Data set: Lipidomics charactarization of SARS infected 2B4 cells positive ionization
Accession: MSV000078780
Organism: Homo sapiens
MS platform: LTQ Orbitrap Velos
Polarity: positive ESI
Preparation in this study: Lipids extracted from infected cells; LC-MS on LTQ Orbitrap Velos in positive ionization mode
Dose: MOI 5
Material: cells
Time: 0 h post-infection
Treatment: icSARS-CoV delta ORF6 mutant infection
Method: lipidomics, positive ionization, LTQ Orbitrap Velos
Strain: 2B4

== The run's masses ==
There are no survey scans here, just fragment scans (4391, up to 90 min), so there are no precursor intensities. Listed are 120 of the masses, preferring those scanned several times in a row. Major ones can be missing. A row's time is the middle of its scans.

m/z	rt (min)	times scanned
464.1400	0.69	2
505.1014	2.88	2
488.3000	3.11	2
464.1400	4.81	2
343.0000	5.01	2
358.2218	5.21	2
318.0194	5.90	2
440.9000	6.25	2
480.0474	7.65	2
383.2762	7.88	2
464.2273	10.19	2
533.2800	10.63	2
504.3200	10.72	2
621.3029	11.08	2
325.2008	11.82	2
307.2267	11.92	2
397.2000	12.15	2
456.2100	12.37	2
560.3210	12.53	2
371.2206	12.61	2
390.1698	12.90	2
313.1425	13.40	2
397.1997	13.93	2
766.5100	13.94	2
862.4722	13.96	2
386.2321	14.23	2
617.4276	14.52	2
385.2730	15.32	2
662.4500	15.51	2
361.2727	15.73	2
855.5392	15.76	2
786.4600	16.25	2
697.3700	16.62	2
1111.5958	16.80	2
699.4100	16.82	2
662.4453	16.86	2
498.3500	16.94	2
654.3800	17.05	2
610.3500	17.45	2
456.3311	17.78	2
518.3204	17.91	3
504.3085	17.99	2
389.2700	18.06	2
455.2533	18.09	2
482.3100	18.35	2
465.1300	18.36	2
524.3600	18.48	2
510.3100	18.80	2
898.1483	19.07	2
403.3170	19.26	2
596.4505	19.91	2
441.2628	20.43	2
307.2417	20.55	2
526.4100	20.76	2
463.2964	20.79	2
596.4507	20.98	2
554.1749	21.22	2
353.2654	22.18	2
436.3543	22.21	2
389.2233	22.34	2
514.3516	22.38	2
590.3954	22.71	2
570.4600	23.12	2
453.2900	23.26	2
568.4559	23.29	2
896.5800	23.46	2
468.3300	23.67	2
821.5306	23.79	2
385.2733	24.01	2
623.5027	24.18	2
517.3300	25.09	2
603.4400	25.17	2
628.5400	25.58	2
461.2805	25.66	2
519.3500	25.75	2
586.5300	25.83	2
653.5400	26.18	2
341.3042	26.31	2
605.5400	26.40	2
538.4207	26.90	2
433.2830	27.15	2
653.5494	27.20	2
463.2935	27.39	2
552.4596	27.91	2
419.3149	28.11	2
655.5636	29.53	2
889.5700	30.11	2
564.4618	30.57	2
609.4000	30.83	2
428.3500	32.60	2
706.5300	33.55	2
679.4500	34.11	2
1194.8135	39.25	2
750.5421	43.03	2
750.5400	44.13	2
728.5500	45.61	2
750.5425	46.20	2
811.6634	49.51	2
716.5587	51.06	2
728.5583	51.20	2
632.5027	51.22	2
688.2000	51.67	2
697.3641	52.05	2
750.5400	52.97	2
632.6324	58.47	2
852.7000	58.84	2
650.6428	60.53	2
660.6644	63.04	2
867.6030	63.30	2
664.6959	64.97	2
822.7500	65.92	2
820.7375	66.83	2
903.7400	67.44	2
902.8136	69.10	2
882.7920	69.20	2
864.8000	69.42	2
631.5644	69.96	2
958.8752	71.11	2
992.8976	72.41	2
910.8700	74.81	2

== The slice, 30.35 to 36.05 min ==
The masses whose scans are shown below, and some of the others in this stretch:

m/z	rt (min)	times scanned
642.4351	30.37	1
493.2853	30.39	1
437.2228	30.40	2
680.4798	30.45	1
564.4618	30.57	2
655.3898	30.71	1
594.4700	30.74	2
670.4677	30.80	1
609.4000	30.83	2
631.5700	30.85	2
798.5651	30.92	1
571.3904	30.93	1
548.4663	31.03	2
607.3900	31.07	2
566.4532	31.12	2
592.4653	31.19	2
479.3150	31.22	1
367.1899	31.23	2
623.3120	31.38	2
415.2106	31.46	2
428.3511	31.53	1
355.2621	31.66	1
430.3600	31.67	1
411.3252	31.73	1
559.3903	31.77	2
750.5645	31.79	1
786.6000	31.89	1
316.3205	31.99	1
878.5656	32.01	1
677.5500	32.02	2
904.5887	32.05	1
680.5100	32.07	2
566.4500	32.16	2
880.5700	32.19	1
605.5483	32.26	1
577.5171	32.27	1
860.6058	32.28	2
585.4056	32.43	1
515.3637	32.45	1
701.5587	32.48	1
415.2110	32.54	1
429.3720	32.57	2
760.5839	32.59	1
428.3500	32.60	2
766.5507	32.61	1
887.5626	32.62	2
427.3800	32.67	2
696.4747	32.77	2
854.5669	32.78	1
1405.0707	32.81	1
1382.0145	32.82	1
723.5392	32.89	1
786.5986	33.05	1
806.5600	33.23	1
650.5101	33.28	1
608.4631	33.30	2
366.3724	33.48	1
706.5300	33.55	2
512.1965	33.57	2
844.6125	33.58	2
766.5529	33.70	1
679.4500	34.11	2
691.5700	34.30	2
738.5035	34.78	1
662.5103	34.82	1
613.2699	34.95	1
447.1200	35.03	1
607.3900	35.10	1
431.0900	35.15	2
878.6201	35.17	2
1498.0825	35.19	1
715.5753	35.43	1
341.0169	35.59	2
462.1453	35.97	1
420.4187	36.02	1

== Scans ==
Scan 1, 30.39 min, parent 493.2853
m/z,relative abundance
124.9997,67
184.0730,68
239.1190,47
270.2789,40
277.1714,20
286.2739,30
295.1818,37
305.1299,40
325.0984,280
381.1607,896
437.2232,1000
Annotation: Tentative composition C31H42O3P+. Confidence 0.51.
Fragment ions: 437.2232 C27H34O3P+ (C4H8 lost); 381.1607 C23H26O3P+ (C8H16 lost); 325.0984 C19H18O3P+ (C12H24 lost); 305.1299 C17H22O3P+ (C14H20 lost)

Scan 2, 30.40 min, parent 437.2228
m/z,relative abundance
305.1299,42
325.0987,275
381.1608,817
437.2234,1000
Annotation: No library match. Ranked ion formulas (unconfirmed): C28H34ClO2+ 0.30. Mass differences fit C4H8 to 381.1608.

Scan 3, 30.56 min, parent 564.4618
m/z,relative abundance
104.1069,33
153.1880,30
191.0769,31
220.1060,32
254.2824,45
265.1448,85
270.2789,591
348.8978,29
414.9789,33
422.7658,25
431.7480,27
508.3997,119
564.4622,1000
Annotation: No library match. Ranked ion formulas (unconfirmed): C34H62NO5+ 0.51. Under C34H62NO5+: assigned ions: 508.3997 C30H54NO5+, 270.2789 C17H36NO+. Mass differences fit C4H8 to 508.3997.

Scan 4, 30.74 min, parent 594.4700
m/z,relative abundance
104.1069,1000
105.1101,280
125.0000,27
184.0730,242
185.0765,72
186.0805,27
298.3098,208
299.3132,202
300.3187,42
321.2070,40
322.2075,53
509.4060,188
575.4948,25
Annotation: Tentative composition C35H64NO6+. A better scan would help confirm this. Confidence 0.67.
Fragment ions: 509.4060 C30H55NO5+•; 321.2070 C19H29O4+; 298.3098 C19H40NO+; 104.1069 C5H14NO+
Ranked candidates for C35H60O6 [M+NH4]+: Daucosterol, CCC(CCC(C)C1CCC2C3CC=C4CC(OC5OC(CO)C(O)C(O)C5O)CCC4(C)C3CCC12C)C(C)C 16%; other 84%

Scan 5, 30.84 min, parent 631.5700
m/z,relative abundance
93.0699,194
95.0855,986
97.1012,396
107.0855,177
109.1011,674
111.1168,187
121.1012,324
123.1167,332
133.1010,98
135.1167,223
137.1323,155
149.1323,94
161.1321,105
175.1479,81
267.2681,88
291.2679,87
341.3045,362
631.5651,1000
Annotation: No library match. Formula: undetermined. By mass alone: 161.1321 C12H17+, 149.1323 C11H17+, 137.1323 C10H17+, 135.1167 C10H15+, 133.1010 C10H13+, 123.1167 C9H15+, 121.1012 C9H13+, 111.1168 C8H15+, 109.1011 C8H13+, 107.0855 C8H11+, 97.1012 C7H13+, 95.0855 C7H11+, 93.0699 C7H9+.

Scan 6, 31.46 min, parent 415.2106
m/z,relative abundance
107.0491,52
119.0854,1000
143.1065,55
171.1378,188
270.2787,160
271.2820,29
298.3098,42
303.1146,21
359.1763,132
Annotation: The ion is C24H31O6+. Confidence 0.92.
Fragment ions: 171.1378 C10H19O2+; 143.1065 C8H15O2+; 119.0854 C9H11+; 107.0491 C7H7O+
Ranked candidates: Schizandrin, COc1cc2c(c(OC)c1OC)-c1c(cc(OC)c(OC)c1OC)CC(C)(O)C(C)C2 as [M+H-H2O]+ 22%; CCc1ccc(C2OC3COC(c4ccc(CC)cc4)OC3C(C(O)CO)O2)cc1 as [M+H]+ 14%; Dimethyldibenzylidene sorbitol, Cc1ccc(C2OC3COC(c4ccc(C)c(C)c4)OC3C(C(O)CO)O2)cc1C as [M+H]+ 6%; other 58%

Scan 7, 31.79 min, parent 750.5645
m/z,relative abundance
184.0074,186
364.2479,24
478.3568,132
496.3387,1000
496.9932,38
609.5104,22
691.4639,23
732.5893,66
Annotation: A weak lead: PC 32:0;O, C40H80NO9P, [M+H]+. A better scan would help confirm this. Confidence 0.61.
Fragment ions: 496.3387 C24H51NO7P+

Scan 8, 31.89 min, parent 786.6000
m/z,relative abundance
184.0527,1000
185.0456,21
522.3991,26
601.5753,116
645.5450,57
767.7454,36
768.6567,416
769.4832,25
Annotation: Tentative composition C44H85NO8P+. Confidence 0.64.
Fragment ions: 645.5450 C41H73O5+; 601.5753 C37H77O5+ (C7H8NO3P lost)

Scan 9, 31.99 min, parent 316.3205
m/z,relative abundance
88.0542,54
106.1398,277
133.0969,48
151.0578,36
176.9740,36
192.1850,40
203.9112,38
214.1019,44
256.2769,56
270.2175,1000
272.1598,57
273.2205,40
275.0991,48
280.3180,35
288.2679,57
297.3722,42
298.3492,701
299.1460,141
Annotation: Tentative composition C19H42NO2+.

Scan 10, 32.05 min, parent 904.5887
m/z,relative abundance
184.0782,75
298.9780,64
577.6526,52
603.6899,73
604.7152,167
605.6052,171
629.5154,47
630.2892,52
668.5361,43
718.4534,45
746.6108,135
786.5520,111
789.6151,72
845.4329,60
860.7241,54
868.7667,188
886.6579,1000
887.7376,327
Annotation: Tentative composition C47H87NO13P+. Some main peaks are unassigned, so the spectrum may be mixed.

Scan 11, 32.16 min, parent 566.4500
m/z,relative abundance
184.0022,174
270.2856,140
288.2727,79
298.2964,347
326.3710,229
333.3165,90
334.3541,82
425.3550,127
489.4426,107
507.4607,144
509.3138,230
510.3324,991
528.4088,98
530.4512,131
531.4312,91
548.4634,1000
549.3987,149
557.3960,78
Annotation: Tentative composition C30H65NO6P+. A better scan would help confirm this. Some main peaks are unassigned, so the spectrum may be mixed.

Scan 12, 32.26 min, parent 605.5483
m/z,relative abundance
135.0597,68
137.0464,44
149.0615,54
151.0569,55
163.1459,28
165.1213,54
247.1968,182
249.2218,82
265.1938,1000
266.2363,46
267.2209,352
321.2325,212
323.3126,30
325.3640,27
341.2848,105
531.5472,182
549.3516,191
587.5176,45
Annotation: Tentative composition C39H73O4+. A better scan would help confirm this. Confidence 0.78.
Fragment ions: 531.5472 C37H71O+ (C2H2O3 lost); 265.1938 C20H25+; 249.2218 C17H29O+

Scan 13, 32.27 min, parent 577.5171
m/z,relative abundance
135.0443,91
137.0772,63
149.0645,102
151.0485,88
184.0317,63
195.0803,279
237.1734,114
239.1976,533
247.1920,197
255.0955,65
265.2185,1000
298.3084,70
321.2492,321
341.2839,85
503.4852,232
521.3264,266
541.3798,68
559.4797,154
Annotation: Tentative composition C37H69O4+. A better scan would help confirm this.

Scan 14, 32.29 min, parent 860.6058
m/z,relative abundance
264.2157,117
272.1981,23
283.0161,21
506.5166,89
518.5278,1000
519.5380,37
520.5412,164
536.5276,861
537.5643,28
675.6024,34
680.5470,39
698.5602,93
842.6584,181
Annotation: Tentative composition C46H86NO13+. A better scan would help confirm this.

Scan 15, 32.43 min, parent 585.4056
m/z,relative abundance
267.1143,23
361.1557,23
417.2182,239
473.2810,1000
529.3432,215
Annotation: Tentative composition C36H58O4P+. Confidence 0.60. Likely class: Benzene and substituted derivatives.
Fragment ions: 529.3432 C32H50O4P+ (C4H8 lost); 473.2810 C28H42O4P+ (C8H16 lost); 417.2182 C24H34O4P+ (C12H24 lost)

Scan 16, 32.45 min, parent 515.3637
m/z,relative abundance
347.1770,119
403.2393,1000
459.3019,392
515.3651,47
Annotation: [M+H]+ of C32H51O3P; a weak lead is Irgafos 38, CCOP(Oc1c(C)cc(C(C)(C)C)cc1C(C)(C)C)Oc1c(C)cc(C(C)(C)C)cc1C(C)(C)C or something close to it. Confidence 0.52.
Fragment ions: 515.3651 C32H52O3P+ (precursor); 459.3019 C28H44O3P+ (C4H8 lost); 403.2393 C24H36O3P+ (C8H16 lost); 347.1770 C20H28O3P+ (C12H24 lost)
Ranked candidates for C32H51O3P [M+H]+: Irgafos 38, CCOP(Oc1c(C)cc(C(C)(C)C)cc1C(C)(C)C)Oc1c(C)cc(C(C)(C)C)cc1C(C)(C)C 21%; CCCCOP(Oc1ccc(C(C)(C)C)cc1C(C)(C)C)Oc1ccc(C(C)(C)C)cc1C(C)(C)C (in silico) 7%; tert-butyl bis(2,4-ditert-butylphenyl) phosphite, CC(C)(C)OP(Oc1ccc(C(C)(C)C)cc1C(C)(C)C)Oc1ccc(C(C)(C)C)cc1C(C)(C)C 7%; other 65%

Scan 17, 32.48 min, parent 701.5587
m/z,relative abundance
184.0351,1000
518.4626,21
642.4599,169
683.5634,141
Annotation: Tentative composition C39H78N2O6P+. A better scan would help confirm this.

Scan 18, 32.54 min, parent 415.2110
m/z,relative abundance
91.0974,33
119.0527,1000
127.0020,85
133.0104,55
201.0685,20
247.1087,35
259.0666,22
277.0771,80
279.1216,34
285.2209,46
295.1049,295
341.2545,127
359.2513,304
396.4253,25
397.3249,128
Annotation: Tentative composition C24H31O6+. Another ion of the same compound would help confirm this. Some main peaks are unassigned, so the spectrum may be mixed.

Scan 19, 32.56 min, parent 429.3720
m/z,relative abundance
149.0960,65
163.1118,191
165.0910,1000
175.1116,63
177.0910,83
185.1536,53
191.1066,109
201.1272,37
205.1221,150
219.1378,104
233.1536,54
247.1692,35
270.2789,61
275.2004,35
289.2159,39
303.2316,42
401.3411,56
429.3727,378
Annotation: The ion is C29H49O2+. Confidence 0.99.
Fragment ions: 429.3727 C29H49O2+ (precursor); 401.3411 C27H45O2+ (C2H4 lost); 303.2316 C20H31O2+ (C9H18 lost); 233.1536 C15H21O2+ (C14H28 lost); 219.1378 C14H19O2+; 205.1221 C13H17O2+; 191.1066 C12H15O2+; 185.1536 C11H21O2+; 177.0910 C11H13O2+; 175.1116 C12H15O+; 165.0910 C10H13O2+; 163.1118 C11H15O+; 149.0960 C10H13O+

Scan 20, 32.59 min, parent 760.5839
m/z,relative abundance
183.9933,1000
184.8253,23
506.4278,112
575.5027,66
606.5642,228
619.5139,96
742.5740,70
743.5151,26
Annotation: The ion is C42H83NO8P+. A better scan would help confirm this.

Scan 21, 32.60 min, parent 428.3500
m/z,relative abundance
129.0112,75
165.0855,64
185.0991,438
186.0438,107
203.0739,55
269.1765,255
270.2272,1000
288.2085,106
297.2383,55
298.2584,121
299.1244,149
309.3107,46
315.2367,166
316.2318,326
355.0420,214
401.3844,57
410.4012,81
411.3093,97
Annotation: Tentative composition C28H46NO2+. A better scan would help confirm this. Some main peaks are unassigned, so the spectrum may be mixed.

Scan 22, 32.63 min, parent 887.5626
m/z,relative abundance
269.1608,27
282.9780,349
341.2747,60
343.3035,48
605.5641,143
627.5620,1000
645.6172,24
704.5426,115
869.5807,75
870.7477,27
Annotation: Likely formula C45H85O13P ([M+Na]+, ion C45H85NaO13P+). A better scan would help confirm this. Confidence 0.93.

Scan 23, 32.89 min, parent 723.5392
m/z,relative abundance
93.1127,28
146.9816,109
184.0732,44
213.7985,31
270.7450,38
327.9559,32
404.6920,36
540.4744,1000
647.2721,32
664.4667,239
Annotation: Lipid SM 34:2;O2 (C39H77N2O6P, [M+Na]+); chains and positions are not fixed. Confidence 0.95.
Fragment ions: 664.4667 C36H68NNaO6P+ (C3H9N lost); 146.9816 C2H5NaO4P+

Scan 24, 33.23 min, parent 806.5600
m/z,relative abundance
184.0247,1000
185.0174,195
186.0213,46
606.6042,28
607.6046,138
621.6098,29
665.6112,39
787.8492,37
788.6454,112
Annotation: A weak lead: PC 38:7, C46H78NO8P, [M+H]+. What was isolated is the M+2 isotope of that ion. Confidence 0.53.

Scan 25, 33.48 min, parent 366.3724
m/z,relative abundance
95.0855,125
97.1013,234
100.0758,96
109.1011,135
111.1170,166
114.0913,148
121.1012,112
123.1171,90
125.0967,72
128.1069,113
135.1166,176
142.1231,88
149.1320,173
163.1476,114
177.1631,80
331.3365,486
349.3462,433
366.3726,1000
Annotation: Likely formula C24H47NO ([M+H]+, ion C24H48NO+). Confidence 0.96.
Fragment ions: 366.3726 C24H48NO+ (precursor); 349.3462 C24H45O+ (NH3 lost); 331.3365 C24H43+ (H2O + NH3 lost); 177.1631 C13H21+; 163.1476 C12H19+; 149.1320 C11H17+; 142.1231 C8H16NO+; 135.1166 C10H15+; 128.1069 C7H14NO+; 125.0967 C8H13O+; 123.1171 C9H15+; 121.1012 C9H13+; 114.0913 C6H12NO+; 111.1170 C8H15+; 109.1011 C8H13+; 100.0758 C5H10NO+; 97.1013 C7H13+; 95.0855 C7H11+

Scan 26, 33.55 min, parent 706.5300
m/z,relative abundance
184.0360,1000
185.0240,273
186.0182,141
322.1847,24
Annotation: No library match. Ranked ion formulas (unconfirmed): C38H78NO6P2+ 0.29.

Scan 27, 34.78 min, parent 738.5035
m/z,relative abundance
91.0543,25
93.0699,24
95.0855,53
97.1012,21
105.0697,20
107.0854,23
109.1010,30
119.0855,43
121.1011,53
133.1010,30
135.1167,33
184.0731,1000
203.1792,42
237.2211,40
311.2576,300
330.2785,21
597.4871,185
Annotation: The ion is C41H73NO8P+. Confidence 0.99. Likely class: Glycerophospholipids.
Fragment ions: 597.4871 C39H65O4+ (C2H8NO4P lost); 311.2576 C19H35O3+; 203.1792 C15H23+; 184.0731 C5H15NO4P+; 121.1011 C9H13+; 119.0855 C9H11+; 95.0855 C7H11+

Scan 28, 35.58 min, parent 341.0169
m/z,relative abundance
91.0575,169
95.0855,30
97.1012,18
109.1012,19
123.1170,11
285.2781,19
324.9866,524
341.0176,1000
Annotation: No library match. Ranked ion formulas (unconfirmed): C14H14ClN2O2S2+ 0.51. If right, neutral C14H13ClN2O2S2, [M+H]+. Under C14H14ClN2O2S2+: assigned product ions: 324.9866 C13H10ClN2O2S2+, 95.0855 C7H11+.

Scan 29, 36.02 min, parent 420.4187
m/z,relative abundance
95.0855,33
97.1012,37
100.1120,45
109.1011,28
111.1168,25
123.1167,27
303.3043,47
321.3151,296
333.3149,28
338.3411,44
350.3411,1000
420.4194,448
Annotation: Likely formula C28H53NO ([M+H]+, ion C28H54NO+). Confidence 0.73.
Fragment ions: 420.4194 C28H54NO+ (precursor); 350.3411 C23H44NO+ (C5H10 lost); 338.3411 C22H44NO+ (C6H10 lost); 321.3151 C22H41O+ (C6H13N lost); 303.3043 C22H39+ (C6H15NO lost); 100.1120 C6H14N+

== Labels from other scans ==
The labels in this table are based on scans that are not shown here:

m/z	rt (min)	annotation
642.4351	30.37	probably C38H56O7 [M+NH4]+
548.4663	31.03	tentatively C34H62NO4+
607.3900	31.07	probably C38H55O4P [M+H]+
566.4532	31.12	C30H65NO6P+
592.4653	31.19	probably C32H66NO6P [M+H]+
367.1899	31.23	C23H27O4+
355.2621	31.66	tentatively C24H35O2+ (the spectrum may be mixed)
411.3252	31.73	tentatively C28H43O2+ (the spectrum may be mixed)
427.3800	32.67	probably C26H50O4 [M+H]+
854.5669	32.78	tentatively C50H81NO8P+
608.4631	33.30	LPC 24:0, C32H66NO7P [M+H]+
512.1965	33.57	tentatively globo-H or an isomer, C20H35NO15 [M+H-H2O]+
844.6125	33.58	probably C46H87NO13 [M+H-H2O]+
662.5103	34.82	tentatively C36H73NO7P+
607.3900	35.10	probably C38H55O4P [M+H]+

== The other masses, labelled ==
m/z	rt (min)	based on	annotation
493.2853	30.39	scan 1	tentatively C31H42O3P+
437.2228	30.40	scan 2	unlabelled
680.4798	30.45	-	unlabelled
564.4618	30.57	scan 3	unlabelled
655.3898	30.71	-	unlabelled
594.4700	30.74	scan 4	tentatively C35H64NO6+
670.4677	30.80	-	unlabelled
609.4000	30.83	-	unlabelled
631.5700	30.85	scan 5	unlabelled
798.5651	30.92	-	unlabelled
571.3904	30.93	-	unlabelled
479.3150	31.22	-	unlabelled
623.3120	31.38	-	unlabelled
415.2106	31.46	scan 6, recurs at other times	C24H31O6+ (perhaps background, or a peak's tail)
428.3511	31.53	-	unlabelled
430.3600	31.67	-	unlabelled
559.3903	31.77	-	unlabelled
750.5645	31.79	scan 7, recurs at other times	tentatively PC 32:0;O, C40H80NO9P [M+H]+ (perhaps background, or a peak's tail)
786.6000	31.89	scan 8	tentatively C44H85NO8P+
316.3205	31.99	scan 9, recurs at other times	tentatively C19H42NO2+ (perhaps background, or a peak's tail)
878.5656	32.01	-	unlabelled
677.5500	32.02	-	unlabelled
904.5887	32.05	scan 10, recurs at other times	tentatively C47H87NO13P+ (the spectrum may be mixed) (perhaps background, or a peak's tail)
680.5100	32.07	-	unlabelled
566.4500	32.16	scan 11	tentatively C30H65NO6P+ (the spectrum may be mixed)
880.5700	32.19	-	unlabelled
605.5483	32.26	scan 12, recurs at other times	tentatively C39H73O4+ (perhaps background, or a peak's tail)
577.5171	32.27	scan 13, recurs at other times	tentatively C37H69O4+ (perhaps background, or a peak's tail)
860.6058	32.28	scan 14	tentatively C46H86NO13+
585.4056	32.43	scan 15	tentatively C36H58O4P+
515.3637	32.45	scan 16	tentatively Irgafos 38 or an isomer, C32H51O3P [M+H]+, usually a lab contaminant
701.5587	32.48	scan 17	tentatively C39H78N2O6P+
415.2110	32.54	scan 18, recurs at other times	tentatively C24H31O6+ (the spectrum may be mixed) (perhaps background, or a peak's tail)
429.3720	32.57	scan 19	C29H49O2+
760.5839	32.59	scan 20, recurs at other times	probably C42H83NO8P+ (perhaps background, or a peak's tail)
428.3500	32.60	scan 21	tentatively C28H46NO2+ (the spectrum may be mixed)
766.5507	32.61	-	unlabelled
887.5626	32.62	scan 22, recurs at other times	probably C45H85O13P [M+Na]+ (perhaps background, or a peak's tail)
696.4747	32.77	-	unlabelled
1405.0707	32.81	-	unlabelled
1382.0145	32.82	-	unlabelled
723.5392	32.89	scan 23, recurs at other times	SM 34:2;O2, C39H77N2O6P [M+Na]+ (perhaps background, or a peak's tail)
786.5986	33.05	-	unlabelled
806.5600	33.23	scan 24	perhaps an isotope peak of C46H79NO8P+
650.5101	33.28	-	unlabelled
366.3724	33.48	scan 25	probably C24H47NO [M+H]+
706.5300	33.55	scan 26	unlabelled
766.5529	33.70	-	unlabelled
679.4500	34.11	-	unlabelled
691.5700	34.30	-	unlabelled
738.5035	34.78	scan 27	C41H73NO8P+
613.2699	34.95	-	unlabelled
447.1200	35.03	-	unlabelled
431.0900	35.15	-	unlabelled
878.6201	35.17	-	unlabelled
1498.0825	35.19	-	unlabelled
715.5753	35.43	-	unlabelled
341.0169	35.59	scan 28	unlabelled
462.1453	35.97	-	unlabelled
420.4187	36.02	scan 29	probably C28H53NO [M+H]+